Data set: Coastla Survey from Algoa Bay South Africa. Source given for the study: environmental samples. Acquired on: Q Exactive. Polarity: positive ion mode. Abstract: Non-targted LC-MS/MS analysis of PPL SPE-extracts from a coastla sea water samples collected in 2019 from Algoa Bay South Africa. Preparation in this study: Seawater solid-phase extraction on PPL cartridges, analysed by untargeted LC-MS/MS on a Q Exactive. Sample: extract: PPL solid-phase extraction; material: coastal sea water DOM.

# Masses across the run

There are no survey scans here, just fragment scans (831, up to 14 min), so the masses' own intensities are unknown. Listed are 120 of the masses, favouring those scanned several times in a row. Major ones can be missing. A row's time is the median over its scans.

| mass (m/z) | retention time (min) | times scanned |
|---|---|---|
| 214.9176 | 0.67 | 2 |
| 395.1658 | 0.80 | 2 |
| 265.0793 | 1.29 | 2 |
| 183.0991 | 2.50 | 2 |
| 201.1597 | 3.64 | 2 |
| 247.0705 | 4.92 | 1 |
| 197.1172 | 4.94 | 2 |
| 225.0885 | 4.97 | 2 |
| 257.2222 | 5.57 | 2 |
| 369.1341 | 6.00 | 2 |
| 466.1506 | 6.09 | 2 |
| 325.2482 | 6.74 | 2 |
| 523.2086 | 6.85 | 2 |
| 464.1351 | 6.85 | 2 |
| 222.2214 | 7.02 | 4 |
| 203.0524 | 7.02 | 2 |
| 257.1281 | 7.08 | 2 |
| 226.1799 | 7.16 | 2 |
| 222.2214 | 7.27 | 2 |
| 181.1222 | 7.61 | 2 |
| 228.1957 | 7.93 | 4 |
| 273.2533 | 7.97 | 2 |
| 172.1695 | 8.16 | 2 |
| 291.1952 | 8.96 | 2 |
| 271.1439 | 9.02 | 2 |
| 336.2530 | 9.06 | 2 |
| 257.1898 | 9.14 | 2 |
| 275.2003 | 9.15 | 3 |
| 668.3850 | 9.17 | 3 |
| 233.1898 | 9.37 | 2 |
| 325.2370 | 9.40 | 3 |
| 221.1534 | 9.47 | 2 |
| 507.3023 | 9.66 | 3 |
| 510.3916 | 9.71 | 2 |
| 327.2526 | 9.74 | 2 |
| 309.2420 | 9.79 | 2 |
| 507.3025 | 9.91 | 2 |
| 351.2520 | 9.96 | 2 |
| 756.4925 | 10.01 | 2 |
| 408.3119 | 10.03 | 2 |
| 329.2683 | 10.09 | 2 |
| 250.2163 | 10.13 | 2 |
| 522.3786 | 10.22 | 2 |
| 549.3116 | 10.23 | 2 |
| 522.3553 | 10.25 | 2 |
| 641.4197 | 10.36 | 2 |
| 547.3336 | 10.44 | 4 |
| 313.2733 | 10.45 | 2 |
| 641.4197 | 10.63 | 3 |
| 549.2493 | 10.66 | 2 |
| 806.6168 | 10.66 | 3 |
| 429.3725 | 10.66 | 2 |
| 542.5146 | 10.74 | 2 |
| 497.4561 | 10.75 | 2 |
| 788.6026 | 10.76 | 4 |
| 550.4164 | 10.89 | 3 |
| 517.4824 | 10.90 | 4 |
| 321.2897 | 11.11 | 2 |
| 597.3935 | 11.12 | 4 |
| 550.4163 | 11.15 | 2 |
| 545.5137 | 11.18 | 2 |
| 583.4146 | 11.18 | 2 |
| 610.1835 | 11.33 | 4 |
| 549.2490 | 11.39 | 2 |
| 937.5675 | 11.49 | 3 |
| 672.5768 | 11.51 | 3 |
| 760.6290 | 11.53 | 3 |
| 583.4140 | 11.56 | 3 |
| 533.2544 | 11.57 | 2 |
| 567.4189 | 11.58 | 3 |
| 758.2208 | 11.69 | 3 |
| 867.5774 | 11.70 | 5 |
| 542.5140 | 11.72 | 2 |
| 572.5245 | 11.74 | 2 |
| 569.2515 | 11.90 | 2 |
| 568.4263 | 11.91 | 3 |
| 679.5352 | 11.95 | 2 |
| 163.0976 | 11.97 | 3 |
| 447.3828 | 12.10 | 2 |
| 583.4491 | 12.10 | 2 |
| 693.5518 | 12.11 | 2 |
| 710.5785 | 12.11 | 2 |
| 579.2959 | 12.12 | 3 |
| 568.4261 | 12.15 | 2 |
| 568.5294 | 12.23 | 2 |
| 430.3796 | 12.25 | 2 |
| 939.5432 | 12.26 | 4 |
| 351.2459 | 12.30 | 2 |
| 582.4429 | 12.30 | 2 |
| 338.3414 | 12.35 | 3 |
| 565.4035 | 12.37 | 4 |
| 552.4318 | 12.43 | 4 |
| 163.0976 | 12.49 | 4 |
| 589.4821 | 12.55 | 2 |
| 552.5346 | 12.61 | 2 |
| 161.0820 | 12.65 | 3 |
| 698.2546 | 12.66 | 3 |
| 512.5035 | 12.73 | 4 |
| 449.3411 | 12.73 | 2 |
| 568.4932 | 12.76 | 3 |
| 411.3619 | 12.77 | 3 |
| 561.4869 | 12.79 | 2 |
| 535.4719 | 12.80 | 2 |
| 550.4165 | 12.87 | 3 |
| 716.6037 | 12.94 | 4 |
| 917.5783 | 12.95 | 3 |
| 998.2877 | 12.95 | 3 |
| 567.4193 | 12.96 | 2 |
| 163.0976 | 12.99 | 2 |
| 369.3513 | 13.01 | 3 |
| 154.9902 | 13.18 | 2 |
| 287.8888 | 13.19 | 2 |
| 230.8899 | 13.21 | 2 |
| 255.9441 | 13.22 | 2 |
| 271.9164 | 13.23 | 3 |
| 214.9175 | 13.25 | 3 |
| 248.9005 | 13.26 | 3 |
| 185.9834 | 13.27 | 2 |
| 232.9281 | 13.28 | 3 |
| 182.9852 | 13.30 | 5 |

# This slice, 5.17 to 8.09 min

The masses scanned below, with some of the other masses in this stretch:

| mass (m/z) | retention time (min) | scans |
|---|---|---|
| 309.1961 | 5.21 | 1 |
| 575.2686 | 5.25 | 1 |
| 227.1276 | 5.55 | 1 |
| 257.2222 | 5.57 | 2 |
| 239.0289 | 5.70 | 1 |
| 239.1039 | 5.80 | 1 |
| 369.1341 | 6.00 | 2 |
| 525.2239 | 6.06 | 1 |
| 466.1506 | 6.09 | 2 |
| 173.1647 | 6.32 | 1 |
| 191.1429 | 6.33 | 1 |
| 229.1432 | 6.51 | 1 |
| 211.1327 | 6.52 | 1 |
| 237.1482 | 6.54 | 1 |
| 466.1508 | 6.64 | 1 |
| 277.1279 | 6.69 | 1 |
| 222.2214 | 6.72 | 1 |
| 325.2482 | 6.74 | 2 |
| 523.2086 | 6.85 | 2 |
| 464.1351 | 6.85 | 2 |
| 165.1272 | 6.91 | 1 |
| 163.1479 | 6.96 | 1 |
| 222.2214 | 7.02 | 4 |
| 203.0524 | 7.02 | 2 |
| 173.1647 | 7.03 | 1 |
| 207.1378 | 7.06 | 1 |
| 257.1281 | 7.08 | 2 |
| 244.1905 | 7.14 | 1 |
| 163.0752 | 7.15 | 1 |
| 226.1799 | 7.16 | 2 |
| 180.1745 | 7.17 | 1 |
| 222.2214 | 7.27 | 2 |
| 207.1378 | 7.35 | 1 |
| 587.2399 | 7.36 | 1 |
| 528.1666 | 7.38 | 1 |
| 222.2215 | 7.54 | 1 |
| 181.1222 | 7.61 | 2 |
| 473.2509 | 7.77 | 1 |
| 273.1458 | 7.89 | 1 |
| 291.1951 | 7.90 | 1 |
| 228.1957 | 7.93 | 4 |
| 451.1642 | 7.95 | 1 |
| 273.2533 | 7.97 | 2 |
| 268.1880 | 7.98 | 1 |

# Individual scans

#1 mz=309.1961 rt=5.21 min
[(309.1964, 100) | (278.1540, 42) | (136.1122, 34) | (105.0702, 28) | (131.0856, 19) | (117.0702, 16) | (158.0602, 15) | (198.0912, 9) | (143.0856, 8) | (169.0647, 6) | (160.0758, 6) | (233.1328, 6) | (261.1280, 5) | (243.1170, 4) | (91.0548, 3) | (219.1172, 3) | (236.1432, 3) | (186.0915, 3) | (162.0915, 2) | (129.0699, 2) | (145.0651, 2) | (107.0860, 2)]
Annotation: Ion formula C20H25N2O+; adduct and structure open. Estimated probability 0.95.
Fragment ions: 309.1964 = C20H25N2O+ precursor; 278.1540 = C19H20NO+ (CH5N lost); 236.1432 = C17H18N+ (C3H7NO lost); 233.1328 = C18H17+ (C2H8N2O lost); 219.1172 = C17H15+ (C3H10N2O lost); 198.0912 = C13H12NO+; 186.0915 = C12H12NO+; 169.0647 = C12H9O+; 162.0915 = C10H12NO+; 160.0758 = C10H10NO+; 158.0602 = C10H8NO+; 145.0651 = C10H9O+; 143.0856 = C11H11+; 136.1122 = C9H14N+; 131.0856 = C10H11+; 129.0699 = C10H9+; 117.0702 = C9H9+; 107.0860 = C8H11+; 105.0702 = C8H9+; 91.0548 = C7H7+

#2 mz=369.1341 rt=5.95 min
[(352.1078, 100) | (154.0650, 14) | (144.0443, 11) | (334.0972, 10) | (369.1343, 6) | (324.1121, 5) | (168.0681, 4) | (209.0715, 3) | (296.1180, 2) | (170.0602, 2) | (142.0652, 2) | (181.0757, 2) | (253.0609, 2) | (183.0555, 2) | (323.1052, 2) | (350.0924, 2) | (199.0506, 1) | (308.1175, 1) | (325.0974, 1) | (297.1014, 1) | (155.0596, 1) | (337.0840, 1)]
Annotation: Ion C22H17N4O2+, likely [M+H]+ of C22H16N4O2; structure open. Estimated probability 0.89.
Fragment ions: 369.1343 = C22H17N4O2+ precursor; 352.1078 = C22H14N3O2+ (NH3 lost); 334.0972 = C22H12N3O+ (H2O + NH3 lost); 154.0650 = C11H8N+; 144.0443 = C9H6NO+

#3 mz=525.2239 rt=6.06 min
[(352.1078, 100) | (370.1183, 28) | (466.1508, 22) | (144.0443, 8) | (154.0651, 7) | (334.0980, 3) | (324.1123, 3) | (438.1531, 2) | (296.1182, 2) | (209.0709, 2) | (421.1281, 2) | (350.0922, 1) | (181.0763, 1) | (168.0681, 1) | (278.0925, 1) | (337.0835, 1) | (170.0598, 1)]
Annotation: Mass differences fit C3H9N to 466.1508. By mass alone: 144.0443 C9H6NO+. No confident formula. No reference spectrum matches.

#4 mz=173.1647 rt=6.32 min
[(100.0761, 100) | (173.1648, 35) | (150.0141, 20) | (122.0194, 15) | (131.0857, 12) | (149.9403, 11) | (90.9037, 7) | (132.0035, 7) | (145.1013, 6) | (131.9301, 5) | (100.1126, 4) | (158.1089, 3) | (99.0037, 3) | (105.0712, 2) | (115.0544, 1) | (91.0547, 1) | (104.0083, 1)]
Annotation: Ion C9H21N2O+, likely [M+H]+ of C9H20N2O; structure open. Estimated probability 0.94.
Fragment ions: 173.1648 = C9H21N2O+ precursor; 100.0761 = C5H10NO+ (C4H11N lost)

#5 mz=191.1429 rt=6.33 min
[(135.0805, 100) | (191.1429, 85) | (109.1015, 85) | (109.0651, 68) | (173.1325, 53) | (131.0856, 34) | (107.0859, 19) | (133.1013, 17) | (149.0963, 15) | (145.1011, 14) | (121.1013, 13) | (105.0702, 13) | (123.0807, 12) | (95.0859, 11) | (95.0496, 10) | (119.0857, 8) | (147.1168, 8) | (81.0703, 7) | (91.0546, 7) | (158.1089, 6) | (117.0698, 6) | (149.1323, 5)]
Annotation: Ion formula C13H19O+; adduct and structure open. Estimated probability 1.00.
Possible structures for C13H18O [M+H]+ (probability): 0.23 4-(2,6,6-trimethylcyclohex-2-en-1-ylidene)but-3-en-2-one, CC(=O)C=C=C1C(C)=CCCC1(C)C; 0.08 4-(6,6-dimethyl-2-bicyclo[3.1.1]hept-2-enyl)but-3-en-2-one, CC(=O)C=CC1=CCC2CC1C2(C)C; 0.69 none of these
Fragment ions: 191.1429 = C13H19O+ precursor; 173.1325 = C13H17+ (H2O lost); 149.1323 = C11H17+ (C2H2O lost); 149.0963 = C10H13O+ (C3H6 lost); 147.1168 = C11H15+ (C2H4O lost); 145.1011 = C11H13+ (C2H6O lost); 135.0805 = C9H11O+ (C4H8 lost); 133.1013 = C10H13+ (C3H6O lost); 131.0856 = C10H11+ (C3H8O lost); 123.0807 = C8H11O+ (C5H8 lost); 119.0857 = C9H11+ (C4H8O lost); 117.0698 = C9H9+ (C4H10O lost); 109.1015 = C8H13+ (C5H6O lost); 109.0651 = C7H9O+ (C6H10 lost); 107.0859 = C8H11+ (C5H8O lost); 105.0702 = C8H9+ (C5H10O lost); 95.0859 = C7H11+ (C6H8O lost); 95.0496 = C6H7O+ (C7H12 lost); 91.0546 = C7H7+; 81.0703 = C6H9+

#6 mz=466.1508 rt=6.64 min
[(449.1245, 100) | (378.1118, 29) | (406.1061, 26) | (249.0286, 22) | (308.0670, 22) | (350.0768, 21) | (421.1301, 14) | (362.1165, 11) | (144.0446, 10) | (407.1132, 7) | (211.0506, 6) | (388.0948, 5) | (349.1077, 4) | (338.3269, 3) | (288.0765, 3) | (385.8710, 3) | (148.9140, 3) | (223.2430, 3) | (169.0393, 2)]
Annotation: Ion C22H26N3NaO5P+; neutral C22H26N3O5P, RDBE 12; structure open.
Fragment ions: 449.1245 = C22H23N2NaO5P+ (NH3 lost); 421.1301 = C21H23N2NaO4P+ (CH3NO lost); 407.1132 = C20H21N2NaO4P+ (C2H5NO lost); 406.1061 = C20H20N2NaO4P+•; 378.1118 = C19H20N2NaO3P+•; 362.1165 = C18H21NO5P+; 249.0286 = C10H11NaO4P+; 144.0446 = C9H6NO+

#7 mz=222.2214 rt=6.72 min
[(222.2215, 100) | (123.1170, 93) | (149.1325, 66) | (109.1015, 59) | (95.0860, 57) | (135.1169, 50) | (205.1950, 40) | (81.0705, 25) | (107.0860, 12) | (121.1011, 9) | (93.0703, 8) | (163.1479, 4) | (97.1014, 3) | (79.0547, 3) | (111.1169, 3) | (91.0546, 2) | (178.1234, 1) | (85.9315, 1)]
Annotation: Ion formula C15H28N+; adduct and structure open. Estimated probability 1.00.
Fragment ions: 222.2215 = C15H28N+ precursor; 205.1950 = C15H25+ (NH3 lost); 163.1479 = C12H19+ (C3H9N lost); 149.1325 = C11H17+ (C4H11N lost); 135.1169 = C10H15+ (C5H13N lost); 123.1170 = C9H15+ (C6H13N lost); 109.1015 = C8H13+; 107.0860 = C8H11+; 95.0860 = C7H11+; 93.0703 = C7H9+; 81.0705 = C6H9+

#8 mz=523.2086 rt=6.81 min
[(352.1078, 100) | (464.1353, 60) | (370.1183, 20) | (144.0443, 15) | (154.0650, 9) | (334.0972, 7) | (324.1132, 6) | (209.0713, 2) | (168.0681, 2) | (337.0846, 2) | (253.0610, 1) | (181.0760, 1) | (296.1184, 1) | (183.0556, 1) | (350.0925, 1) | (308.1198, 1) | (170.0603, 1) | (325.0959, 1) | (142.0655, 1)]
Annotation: Mass differences fit C3H9N to 464.1353. By mass alone: 144.0443 C9H6NO+. No confident formula. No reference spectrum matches.

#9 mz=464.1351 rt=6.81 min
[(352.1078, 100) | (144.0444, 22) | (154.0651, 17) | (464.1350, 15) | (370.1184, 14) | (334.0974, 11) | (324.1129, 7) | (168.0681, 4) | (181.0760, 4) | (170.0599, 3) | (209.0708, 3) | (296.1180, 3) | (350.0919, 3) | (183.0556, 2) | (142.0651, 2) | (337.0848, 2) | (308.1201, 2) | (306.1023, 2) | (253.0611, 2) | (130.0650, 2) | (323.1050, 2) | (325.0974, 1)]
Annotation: By mass alone: 144.0444 C9H6NO+. No confident formula. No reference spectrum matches.

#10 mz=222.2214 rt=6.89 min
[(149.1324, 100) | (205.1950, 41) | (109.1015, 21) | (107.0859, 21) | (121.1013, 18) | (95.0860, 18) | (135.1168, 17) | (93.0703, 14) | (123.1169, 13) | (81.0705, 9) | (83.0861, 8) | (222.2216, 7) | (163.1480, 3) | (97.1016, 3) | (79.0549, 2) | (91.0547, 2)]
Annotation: Ion formula C15H28N+; adduct and structure open. Estimated probability 1.00.
Fragment ions: 222.2216 = C15H28N+ precursor; 205.1950 = C15H25+ (NH3 lost); 149.1324 = C11H17+ (C4H11N lost); 135.1168 = C10H15+ (C5H13N lost); 123.1169 = C9H15+ (C6H13N lost); 109.1015 = C8H13+; 107.0859 = C8H11+; 95.0860 = C7H11+; 93.0703 = C7H9+; 83.0861 = C6H11+; 81.0705 = C6H9+

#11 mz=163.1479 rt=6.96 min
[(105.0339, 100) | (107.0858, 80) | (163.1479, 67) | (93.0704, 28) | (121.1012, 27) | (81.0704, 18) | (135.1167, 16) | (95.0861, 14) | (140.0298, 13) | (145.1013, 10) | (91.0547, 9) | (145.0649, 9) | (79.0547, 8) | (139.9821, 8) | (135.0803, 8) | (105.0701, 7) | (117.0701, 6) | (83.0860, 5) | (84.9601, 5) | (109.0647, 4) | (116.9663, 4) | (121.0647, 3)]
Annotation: Ion formula C12H19+; adduct and structure open. Estimated probability 0.99.
Fragment ions: 163.1479 = C12H19+ precursor; 135.1167 = C10H15+ (C2H4 lost); 107.0858 = C8H11+ (C4H8 lost); 105.0701 = C8H9+ (C4H10 lost); 95.0861 = C7H11+ (C5H8 lost); 93.0704 = C7H9+ (C5H10 lost); 91.0547 = C7H7+ (C5H12 lost); 83.0860 = C6H11+ (C6H8 lost); 81.0704 = C6H9+ (C6H10 lost); 79.0547 = C6H7+ (C6H12 lost)

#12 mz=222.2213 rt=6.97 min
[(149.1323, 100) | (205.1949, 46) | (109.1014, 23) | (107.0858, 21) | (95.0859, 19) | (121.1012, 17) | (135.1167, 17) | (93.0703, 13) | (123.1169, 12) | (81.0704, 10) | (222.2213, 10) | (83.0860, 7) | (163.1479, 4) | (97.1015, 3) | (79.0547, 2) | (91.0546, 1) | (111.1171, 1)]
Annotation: Ion formula C15H28N+; adduct and structure open. Estimated probability 0.99.
Fragment ions: 222.2213 = C15H28N+ precursor; 205.1949 = C15H25+ (NH3 lost); 149.1323 = C11H17+ (C4H11N lost); 135.1167 = C10H15+ (C5H13N lost); 123.1169 = C9H15+ (C6H13N lost); 109.1014 = C8H13+; 107.0858 = C8H11+; 95.0859 = C7H11+; 93.0703 = C7H9+; 83.0860 = C6H11+; 81.0704 = C6H9+

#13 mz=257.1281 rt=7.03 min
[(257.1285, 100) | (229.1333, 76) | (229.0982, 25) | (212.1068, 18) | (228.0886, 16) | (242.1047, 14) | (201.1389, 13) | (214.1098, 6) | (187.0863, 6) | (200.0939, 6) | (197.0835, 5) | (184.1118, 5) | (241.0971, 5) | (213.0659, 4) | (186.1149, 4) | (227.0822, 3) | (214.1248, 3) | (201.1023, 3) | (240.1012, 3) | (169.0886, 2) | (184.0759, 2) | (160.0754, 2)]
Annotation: Ion formula C15H17N2O2+; adduct and structure open. Estimated probability 1.00.
Fragment ions: 257.1285 = C15H17N2O2+ precursor; 242.1047 = C14H14N2O2+•; 241.0971 = C14H13N2O2+ (CH4 lost); 229.1333 = C14H17N2O+ (CO lost); 229.0982 = C13H13N2O2+ (C2H4 lost); 227.0822 = C13H11N2O2+ (C2H6 lost); 213.0659 = C12H9N2O2+ (C3H8 lost); 212.1068 = C14H14NO+ (CH3NO lost); 201.1389 = C13H17N2+ (C2O2 lost); 187.0863 = C11H11N2O+ (C4H6O lost); 184.1118 = C13H14N+ (C2H3NO2 lost)

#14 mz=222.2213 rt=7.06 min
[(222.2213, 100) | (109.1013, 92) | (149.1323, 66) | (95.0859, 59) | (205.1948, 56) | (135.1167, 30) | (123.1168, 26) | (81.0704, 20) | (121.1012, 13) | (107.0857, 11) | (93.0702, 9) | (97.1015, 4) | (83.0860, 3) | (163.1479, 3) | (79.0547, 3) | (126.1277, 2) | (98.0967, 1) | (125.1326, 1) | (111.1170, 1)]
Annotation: Ion formula C15H28N+; adduct and structure open. Estimated probability 0.99.
Fragment ions: 222.2213 = C15H28N+ precursor; 205.1948 = C15H25+ (NH3 lost); 149.1323 = C11H17+ (C4H11N lost); 135.1167 = C10H15+ (C5H13N lost); 123.1168 = C9H15+ (C6H13N lost); 109.1013 = C8H13+; 107.0857 = C8H11+; 95.0859 = C7H11+; 93.0702 = C7H9+; 81.0704 = C6H9+

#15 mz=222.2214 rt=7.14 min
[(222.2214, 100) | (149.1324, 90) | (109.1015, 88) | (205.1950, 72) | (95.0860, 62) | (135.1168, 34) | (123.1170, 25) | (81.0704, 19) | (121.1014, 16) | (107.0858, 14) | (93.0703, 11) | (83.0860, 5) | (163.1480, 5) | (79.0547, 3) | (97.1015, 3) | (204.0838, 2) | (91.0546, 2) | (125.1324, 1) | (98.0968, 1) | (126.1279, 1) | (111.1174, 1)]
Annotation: Ion formula C15H28N+; adduct and structure open. Estimated probability 1.00.
Fragment ions: 222.2214 = C15H28N+ precursor; 205.1950 = C15H25+ (NH3 lost); 163.1480 = C12H19+ (C3H9N lost); 149.1324 = C11H17+ (C4H11N lost); 135.1168 = C10H15+ (C5H13N lost); 123.1170 = C9H15+ (C6H13N lost); 109.1015 = C8H13+; 107.0858 = C8H11+; 95.0860 = C7H11+; 93.0703 = C7H9+; 83.0860 = C6H11+; 81.0704 = C6H9+

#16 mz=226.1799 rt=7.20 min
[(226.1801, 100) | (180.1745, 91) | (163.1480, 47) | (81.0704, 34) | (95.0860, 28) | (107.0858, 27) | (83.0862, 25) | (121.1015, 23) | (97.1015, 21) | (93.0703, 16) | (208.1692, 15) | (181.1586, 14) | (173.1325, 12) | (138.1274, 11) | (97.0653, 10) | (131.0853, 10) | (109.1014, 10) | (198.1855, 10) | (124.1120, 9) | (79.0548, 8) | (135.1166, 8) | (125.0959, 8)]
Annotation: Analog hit: Brassylic acid | O=C(O)CCCCCCCCCCCC(=O)O | [M+H-H2O]+ | delta -0.9840 | +HN -O. Ion formula C13H24NO2+. The link is tentative.
Fragment ions: 226.1801 = C13H24NO2+ precursor; 208.1692 = C13H22NO+ (H2O lost); 181.1586 = C12H21O+ (CH3NO lost); 180.1745 = C12H22N+ (CH2O2 lost); 173.1325 = C13H17+ (2 H2O + NH3 lost); 163.1480 = C12H19+ (CH5NO2 lost); 138.1274 = C9H16N+ (C4H8O2 lost); 135.1166 = C10H15+ (C3H9NO2 lost); 131.0853 = C10H11+; 125.0959 = C8H13O+; 124.1120 = C8H14N+; 109.1014 = C8H13+; 107.0858 = C8H11+; 97.1015 = C7H13+; 97.0653 = C6H9O+; 95.0860 = C7H11+; 93.0703 = C7H9+; 83.0862 = C6H11+; 81.0704 = C6H9+; 79.0548 = C6H7+

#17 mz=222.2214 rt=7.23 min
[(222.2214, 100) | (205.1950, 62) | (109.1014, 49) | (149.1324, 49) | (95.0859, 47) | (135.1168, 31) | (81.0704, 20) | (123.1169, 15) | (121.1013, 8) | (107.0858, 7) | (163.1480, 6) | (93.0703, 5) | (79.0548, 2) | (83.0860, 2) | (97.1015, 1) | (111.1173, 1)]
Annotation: Ion formula C15H28N+; adduct and structure open. Estimated probability 1.00.
Fragment ions: 222.2214 = C15H28N+ precursor; 205.1950 = C15H25+ (NH3 lost); 163.1480 = C12H19+ (C3H9N lost); 149.1324 = C11H17+ (C4H11N lost); 135.1168 = C10H15+ (C5H13N lost); 123.1169 = C9H15+ (C6H13N lost); 109.1014 = C8H13+; 107.0858 = C8H11+; 95.0859 = C7H11+; 93.0703 = C7H9+; 81.0704 = C6H9+

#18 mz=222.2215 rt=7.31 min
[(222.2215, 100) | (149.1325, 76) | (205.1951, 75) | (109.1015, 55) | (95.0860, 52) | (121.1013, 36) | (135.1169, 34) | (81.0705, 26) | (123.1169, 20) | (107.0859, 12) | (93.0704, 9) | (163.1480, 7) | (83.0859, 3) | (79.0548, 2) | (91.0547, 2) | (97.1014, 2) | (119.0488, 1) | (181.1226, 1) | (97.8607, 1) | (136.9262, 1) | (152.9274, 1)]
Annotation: Ion formula C15H28N+; adduct and structure open. Estimated probability 1.00.
Fragment ions: 222.2215 = C15H28N+ precursor; 205.1951 = C15H25+ (NH3 lost); 163.1480 = C12H19+ (C3H9N lost); 149.1325 = C11H17+ (C4H11N lost); 135.1169 = C10H15+ (C5H13N lost); 123.1169 = C9H15+ (C6H13N lost); 109.1015 = C8H13+; 107.0859 = C8H11+; 95.0860 = C7H11+; 93.0704 = C7H9+; 83.0859 = C6H11+; 81.0705 = C6H9+

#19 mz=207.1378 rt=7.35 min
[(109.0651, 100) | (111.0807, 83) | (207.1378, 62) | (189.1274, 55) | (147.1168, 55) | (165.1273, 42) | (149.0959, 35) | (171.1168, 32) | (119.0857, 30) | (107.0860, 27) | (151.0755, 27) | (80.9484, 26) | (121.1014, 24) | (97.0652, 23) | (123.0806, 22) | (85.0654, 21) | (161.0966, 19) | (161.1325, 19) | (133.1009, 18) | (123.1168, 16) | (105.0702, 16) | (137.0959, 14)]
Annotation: Ion formula C13H19O2+; adduct and structure open. Estimated probability 1.00.
Possible structures for C13H18O2 [M+H]+ (probability): 0.06 4-Oxo-b-ionone, CC(=O)C=CC1=C(C)C(=O)CCC1(C)C; 0.04 CC1=CCC2(O1)C(C)=CC(=O)CC2(C)C; 0.04 3,5,5-trimethyl-4-[(E)-3-oxobut-1-enyl]cyclohex-3-en-1-one, CC(=O)C=CC1=C(C)CC(=O)CC1(C)C; 0.86 none of these
Fragment ions: 207.1378 = C13H19O2+ precursor; 189.1274 = C13H17O+ (H2O lost); 171.1168 = C13H15+ (2 H2O lost); 165.1273 = C11H17O+ (C2H2O lost); 161.1325 = C12H17+ (CH2O2 lost); 161.0966 = C11H13O+ (C2H6O lost); 151.0755 = C9H11O2+ (C4H8 lost); 149.0959 = C10H13O+ (C3H6O lost); 147.1168 = C11H15+ (C2H4O2 lost); 137.0959 = C9H13O+ (C4H6O lost); 133.1009 = C10H13+ (C3H6O2 lost); 123.1168 = C9H15+ (C4H4O2 lost); 123.0806 = C8H11O+ (C5H8O lost); 119.0857 = C9H11+ (C4H8O2 lost); 111.0807 = C7H11O+ (C6H8O lost); 109.0651 = C7H9O+ (C6H10O lost); 107.0860 = C8H11+; 105.0702 = C8H9+; 97.0652 = C6H9O+; 85.0654 = C5H9O+

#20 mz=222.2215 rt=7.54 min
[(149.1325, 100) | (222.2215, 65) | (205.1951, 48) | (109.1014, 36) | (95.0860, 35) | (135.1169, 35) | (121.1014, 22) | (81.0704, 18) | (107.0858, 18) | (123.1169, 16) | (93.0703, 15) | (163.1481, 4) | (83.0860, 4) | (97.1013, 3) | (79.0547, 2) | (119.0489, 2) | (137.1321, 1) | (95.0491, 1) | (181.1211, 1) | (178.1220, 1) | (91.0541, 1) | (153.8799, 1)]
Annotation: Ion formula C15H28N+; adduct and structure open. Estimated probability 1.00.
Fragment ions: 222.2215 = C15H28N+ precursor; 205.1951 = C15H25+ (NH3 lost); 163.1481 = C12H19+ (C3H9N lost); 149.1325 = C11H17+ (C4H11N lost); 135.1169 = C10H15+ (C5H13N lost); 123.1169 = C9H15+ (C6H13N lost); 109.1014 = C8H13+; 107.0858 = C8H11+; 95.0860 = C7H11+; 93.0703 = C7H9+; 81.0704 = C6H9+

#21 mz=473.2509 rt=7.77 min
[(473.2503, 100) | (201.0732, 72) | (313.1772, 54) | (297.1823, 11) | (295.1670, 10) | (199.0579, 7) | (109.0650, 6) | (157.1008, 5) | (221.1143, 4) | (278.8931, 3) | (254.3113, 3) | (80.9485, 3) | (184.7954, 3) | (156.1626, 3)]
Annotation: Ion C25H38NaO7+, likely [M+Na]+ of C25H38O7; structure open. Estimated probability 0.96.
Fragment ions: 473.2503 = C25H38NaO7+ precursor; 313.1772 = C18H26NaO3+; 297.1823 = C18H26NaO2+; 295.1670 = C18H24NaO2+; 201.0732 = C7H14NaO5+; 199.0579 = C7H12NaO5+; 157.1008 = C12H13+; 109.0650 = C7H9O+

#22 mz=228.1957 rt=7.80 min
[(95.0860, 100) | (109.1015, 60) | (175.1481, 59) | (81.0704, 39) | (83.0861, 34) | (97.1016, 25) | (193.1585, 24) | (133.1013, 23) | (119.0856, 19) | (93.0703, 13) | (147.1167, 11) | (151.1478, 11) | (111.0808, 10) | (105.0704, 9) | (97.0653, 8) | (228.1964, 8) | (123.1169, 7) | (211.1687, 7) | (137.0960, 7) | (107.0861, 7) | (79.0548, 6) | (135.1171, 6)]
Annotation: Ion formula C13H26NO2+; adduct and structure open. Estimated probability 1.00. Likely class: Fatty Acyls.
Fragment ions: 228.1964 = C13H26NO2+ precursor; 193.1585 = C13H21O+ (H2O + NH3 lost); 175.1481 = C13H19+ (2 H2O + NH3 lost); 151.1478 = C11H19+ (C2H7NO2 lost); 147.1167 = C11H15+; 135.1171 = C10H15+; 133.1013 = C10H13+; 123.1169 = C9H15+; 119.0856 = C9H11+; 111.0808 = C7H11O+; 109.1015 = C8H13+; 107.0861 = C8H11+; 105.0704 = C8H9+; 97.1016 = C7H13+; 97.0653 = C6H9O+; 95.0860 = C7H11+; 93.0703 = C7H9+; 83.0861 = C6H11+; 81.0704 = C6H9+; 79.0548 = C6H7+

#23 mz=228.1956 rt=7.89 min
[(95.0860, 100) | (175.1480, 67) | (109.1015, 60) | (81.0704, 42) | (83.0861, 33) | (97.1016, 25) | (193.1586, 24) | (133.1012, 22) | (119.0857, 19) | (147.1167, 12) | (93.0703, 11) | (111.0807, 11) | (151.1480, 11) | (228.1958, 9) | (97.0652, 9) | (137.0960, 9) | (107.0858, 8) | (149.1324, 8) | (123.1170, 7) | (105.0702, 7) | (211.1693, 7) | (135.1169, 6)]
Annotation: Ion formula C13H26NO2+; adduct and structure open. Estimated probability 1.00. Likely class: Fatty Acyls.
Fragment ions: 228.1958 = C13H26NO2+ precursor; 211.1693 = C13H23O2+ (NH3 lost); 193.1586 = C13H21O+ (H2O + NH3 lost); 175.1480 = C13H19+ (2 H2O + NH3 lost); 151.1480 = C11H19+ (C2H7NO2 lost); 149.1324 = C11H17+; 147.1167 = C11H15+; 135.1169 = C10H15+; 133.1012 = C10H13+; 123.1170 = C9H15+; 119.0857 = C9H11+; 111.0807 = C7H11O+; 109.1015 = C8H13+; 107.0858 = C8H11+; 105.0702 = C8H9+; 97.1016 = C7H13+; 97.0652 = C6H9O+; 95.0860 = C7H11+; 93.0703 = C7H9+; 83.0861 = C6H11+; 81.0704 = C6H9+

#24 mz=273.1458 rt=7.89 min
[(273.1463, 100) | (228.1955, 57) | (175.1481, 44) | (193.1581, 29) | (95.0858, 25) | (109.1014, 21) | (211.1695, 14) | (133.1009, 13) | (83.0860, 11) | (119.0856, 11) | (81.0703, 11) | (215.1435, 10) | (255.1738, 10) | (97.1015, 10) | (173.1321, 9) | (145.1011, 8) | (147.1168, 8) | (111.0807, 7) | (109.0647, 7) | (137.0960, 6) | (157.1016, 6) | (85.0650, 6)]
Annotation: Tentative composition C15H22NaO3+. This spectrum alone may not be enough to confirm it. Estimated probability 0.67.
Fragment ions: 273.1463 = C15H22NaO3+ precursor; 215.1435 = C15H19O+; 193.1581 = C13H21O+ (C2HNaO2 lost); 175.1481 = C13H19+ (C2H3NaO3 lost); 173.1321 = C13H17+; 157.1016 = C12H13+; 147.1168 = C11H15+; 145.1011 = C11H13+; 137.0960 = C9H13O+; 133.1009 = C10H13+; 119.0856 = C9H11+; 111.0807 = C7H11O+; 109.1014 = C8H13+; 109.0647 = C7H9O+; 97.1015 = C7H13+; 95.0858 = C7H11+; 85.0650 = C5H9O+; 83.0860 = C6H11+; 81.0703 = C6H9+

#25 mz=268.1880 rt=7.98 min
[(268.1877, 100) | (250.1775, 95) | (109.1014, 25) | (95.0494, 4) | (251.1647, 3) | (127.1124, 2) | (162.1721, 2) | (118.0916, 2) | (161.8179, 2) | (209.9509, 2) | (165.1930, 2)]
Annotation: Mass differences fit H2O to 250.1775. No confident formula. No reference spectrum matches.

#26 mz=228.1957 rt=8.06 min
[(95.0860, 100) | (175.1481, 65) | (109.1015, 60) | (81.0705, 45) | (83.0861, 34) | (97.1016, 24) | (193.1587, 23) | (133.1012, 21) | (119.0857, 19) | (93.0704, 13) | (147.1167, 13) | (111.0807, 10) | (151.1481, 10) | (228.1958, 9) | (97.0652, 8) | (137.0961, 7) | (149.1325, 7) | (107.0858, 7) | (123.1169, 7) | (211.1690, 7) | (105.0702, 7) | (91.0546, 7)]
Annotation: Ion formula C13H26NO2+; adduct and structure open. Estimated probability 1.00. Likely class: Fatty Acyls.
Fragment ions: 228.1958 = C13H26NO2+ precursor; 211.1690 = C13H23O2+ (NH3 lost); 193.1587 = C13H21O+ (H2O + NH3 lost); 175.1481 = C13H19+ (2 H2O + NH3 lost); 151.1481 = C11H19+ (C2H7NO2 lost); 149.1325 = C11H17+; 147.1167 = C11H15+; 133.1012 = C10H13+; 123.1169 = C9H15+; 119.0857 = C9H11+; 111.0807 = C7H11O+; 109.1015 = C8H13+; 107.0858 = C8H11+; 105.0702 = C8H9+; 97.1016 = C7H13+; 97.0652 = C6H9O+; 95.0860 = C7H11+; 93.0704 = C7H9+; 91.0546 = C7H7+; 83.0861 = C6H11+; 81.0705 = C6H9+

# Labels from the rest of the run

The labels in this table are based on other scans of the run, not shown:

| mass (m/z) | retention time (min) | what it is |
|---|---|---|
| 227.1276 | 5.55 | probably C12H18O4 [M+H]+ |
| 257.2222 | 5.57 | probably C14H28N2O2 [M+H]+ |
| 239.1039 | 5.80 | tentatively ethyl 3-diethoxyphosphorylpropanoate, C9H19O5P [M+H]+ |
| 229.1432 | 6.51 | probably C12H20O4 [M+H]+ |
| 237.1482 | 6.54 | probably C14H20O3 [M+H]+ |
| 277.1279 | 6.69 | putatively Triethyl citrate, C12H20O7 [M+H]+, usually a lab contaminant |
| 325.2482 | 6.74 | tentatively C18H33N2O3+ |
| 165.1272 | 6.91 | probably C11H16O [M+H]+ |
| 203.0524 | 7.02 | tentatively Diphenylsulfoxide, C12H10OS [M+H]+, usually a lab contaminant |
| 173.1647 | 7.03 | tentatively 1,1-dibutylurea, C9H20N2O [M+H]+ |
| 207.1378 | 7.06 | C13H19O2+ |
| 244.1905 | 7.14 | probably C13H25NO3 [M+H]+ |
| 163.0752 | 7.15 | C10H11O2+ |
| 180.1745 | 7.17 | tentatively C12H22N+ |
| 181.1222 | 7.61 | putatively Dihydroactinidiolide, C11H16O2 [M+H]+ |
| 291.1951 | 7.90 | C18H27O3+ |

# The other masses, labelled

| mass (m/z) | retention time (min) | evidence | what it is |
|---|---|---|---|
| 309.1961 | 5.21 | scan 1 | C20H25N2O+ |
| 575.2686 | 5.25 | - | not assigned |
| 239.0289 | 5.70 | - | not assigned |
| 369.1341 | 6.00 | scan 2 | probably C22H16N4O2 [M+H]+ |
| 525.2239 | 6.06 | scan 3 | not assigned |
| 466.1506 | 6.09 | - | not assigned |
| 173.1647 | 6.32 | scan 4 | probably C9H20N2O [M+H]+ |
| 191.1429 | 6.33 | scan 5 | C13H19O+ |
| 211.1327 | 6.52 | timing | probably [M+H-H2O]+ of the molecule that gives 229.1432 (C12H20O4) |
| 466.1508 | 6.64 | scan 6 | C22H26N3NaO5P+ |
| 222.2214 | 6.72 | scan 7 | C15H28N+ |
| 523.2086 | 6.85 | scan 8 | not assigned |
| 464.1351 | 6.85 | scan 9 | not assigned |
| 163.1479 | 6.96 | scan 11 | C12H19+ |
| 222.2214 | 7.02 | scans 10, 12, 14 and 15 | C15H28N+ |
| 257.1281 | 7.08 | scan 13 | C15H17N2O2+ |
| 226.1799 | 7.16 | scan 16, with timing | probably [M+H-H2O]+ of the molecule that gives 244.1905 (C13H25NO3) |
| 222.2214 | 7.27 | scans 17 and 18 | C15H28N+ |
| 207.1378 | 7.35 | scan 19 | C13H19O2+ |
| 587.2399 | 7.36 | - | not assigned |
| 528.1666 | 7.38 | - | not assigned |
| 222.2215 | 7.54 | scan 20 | C15H28N+ |
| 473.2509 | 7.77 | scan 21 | probably C25H38O7 [M+Na]+ |
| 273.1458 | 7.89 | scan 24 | tentatively C15H22NaO3+ |
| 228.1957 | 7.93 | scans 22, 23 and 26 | C13H26NO2+ |
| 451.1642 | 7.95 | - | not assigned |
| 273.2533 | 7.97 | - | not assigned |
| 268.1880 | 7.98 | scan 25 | not assigned |

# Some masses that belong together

- At 6.51 min, 2 masses probably come from one molecule, C12H20O4: 229.1432 [M+H]+ and 211.1327 [M+H-H2O]+.
- At 7.14 min, 2 masses probably come from one molecule, C13H25NO3: 244.1905 [M+H]+ and 226.1799 [M+H-H2O]+.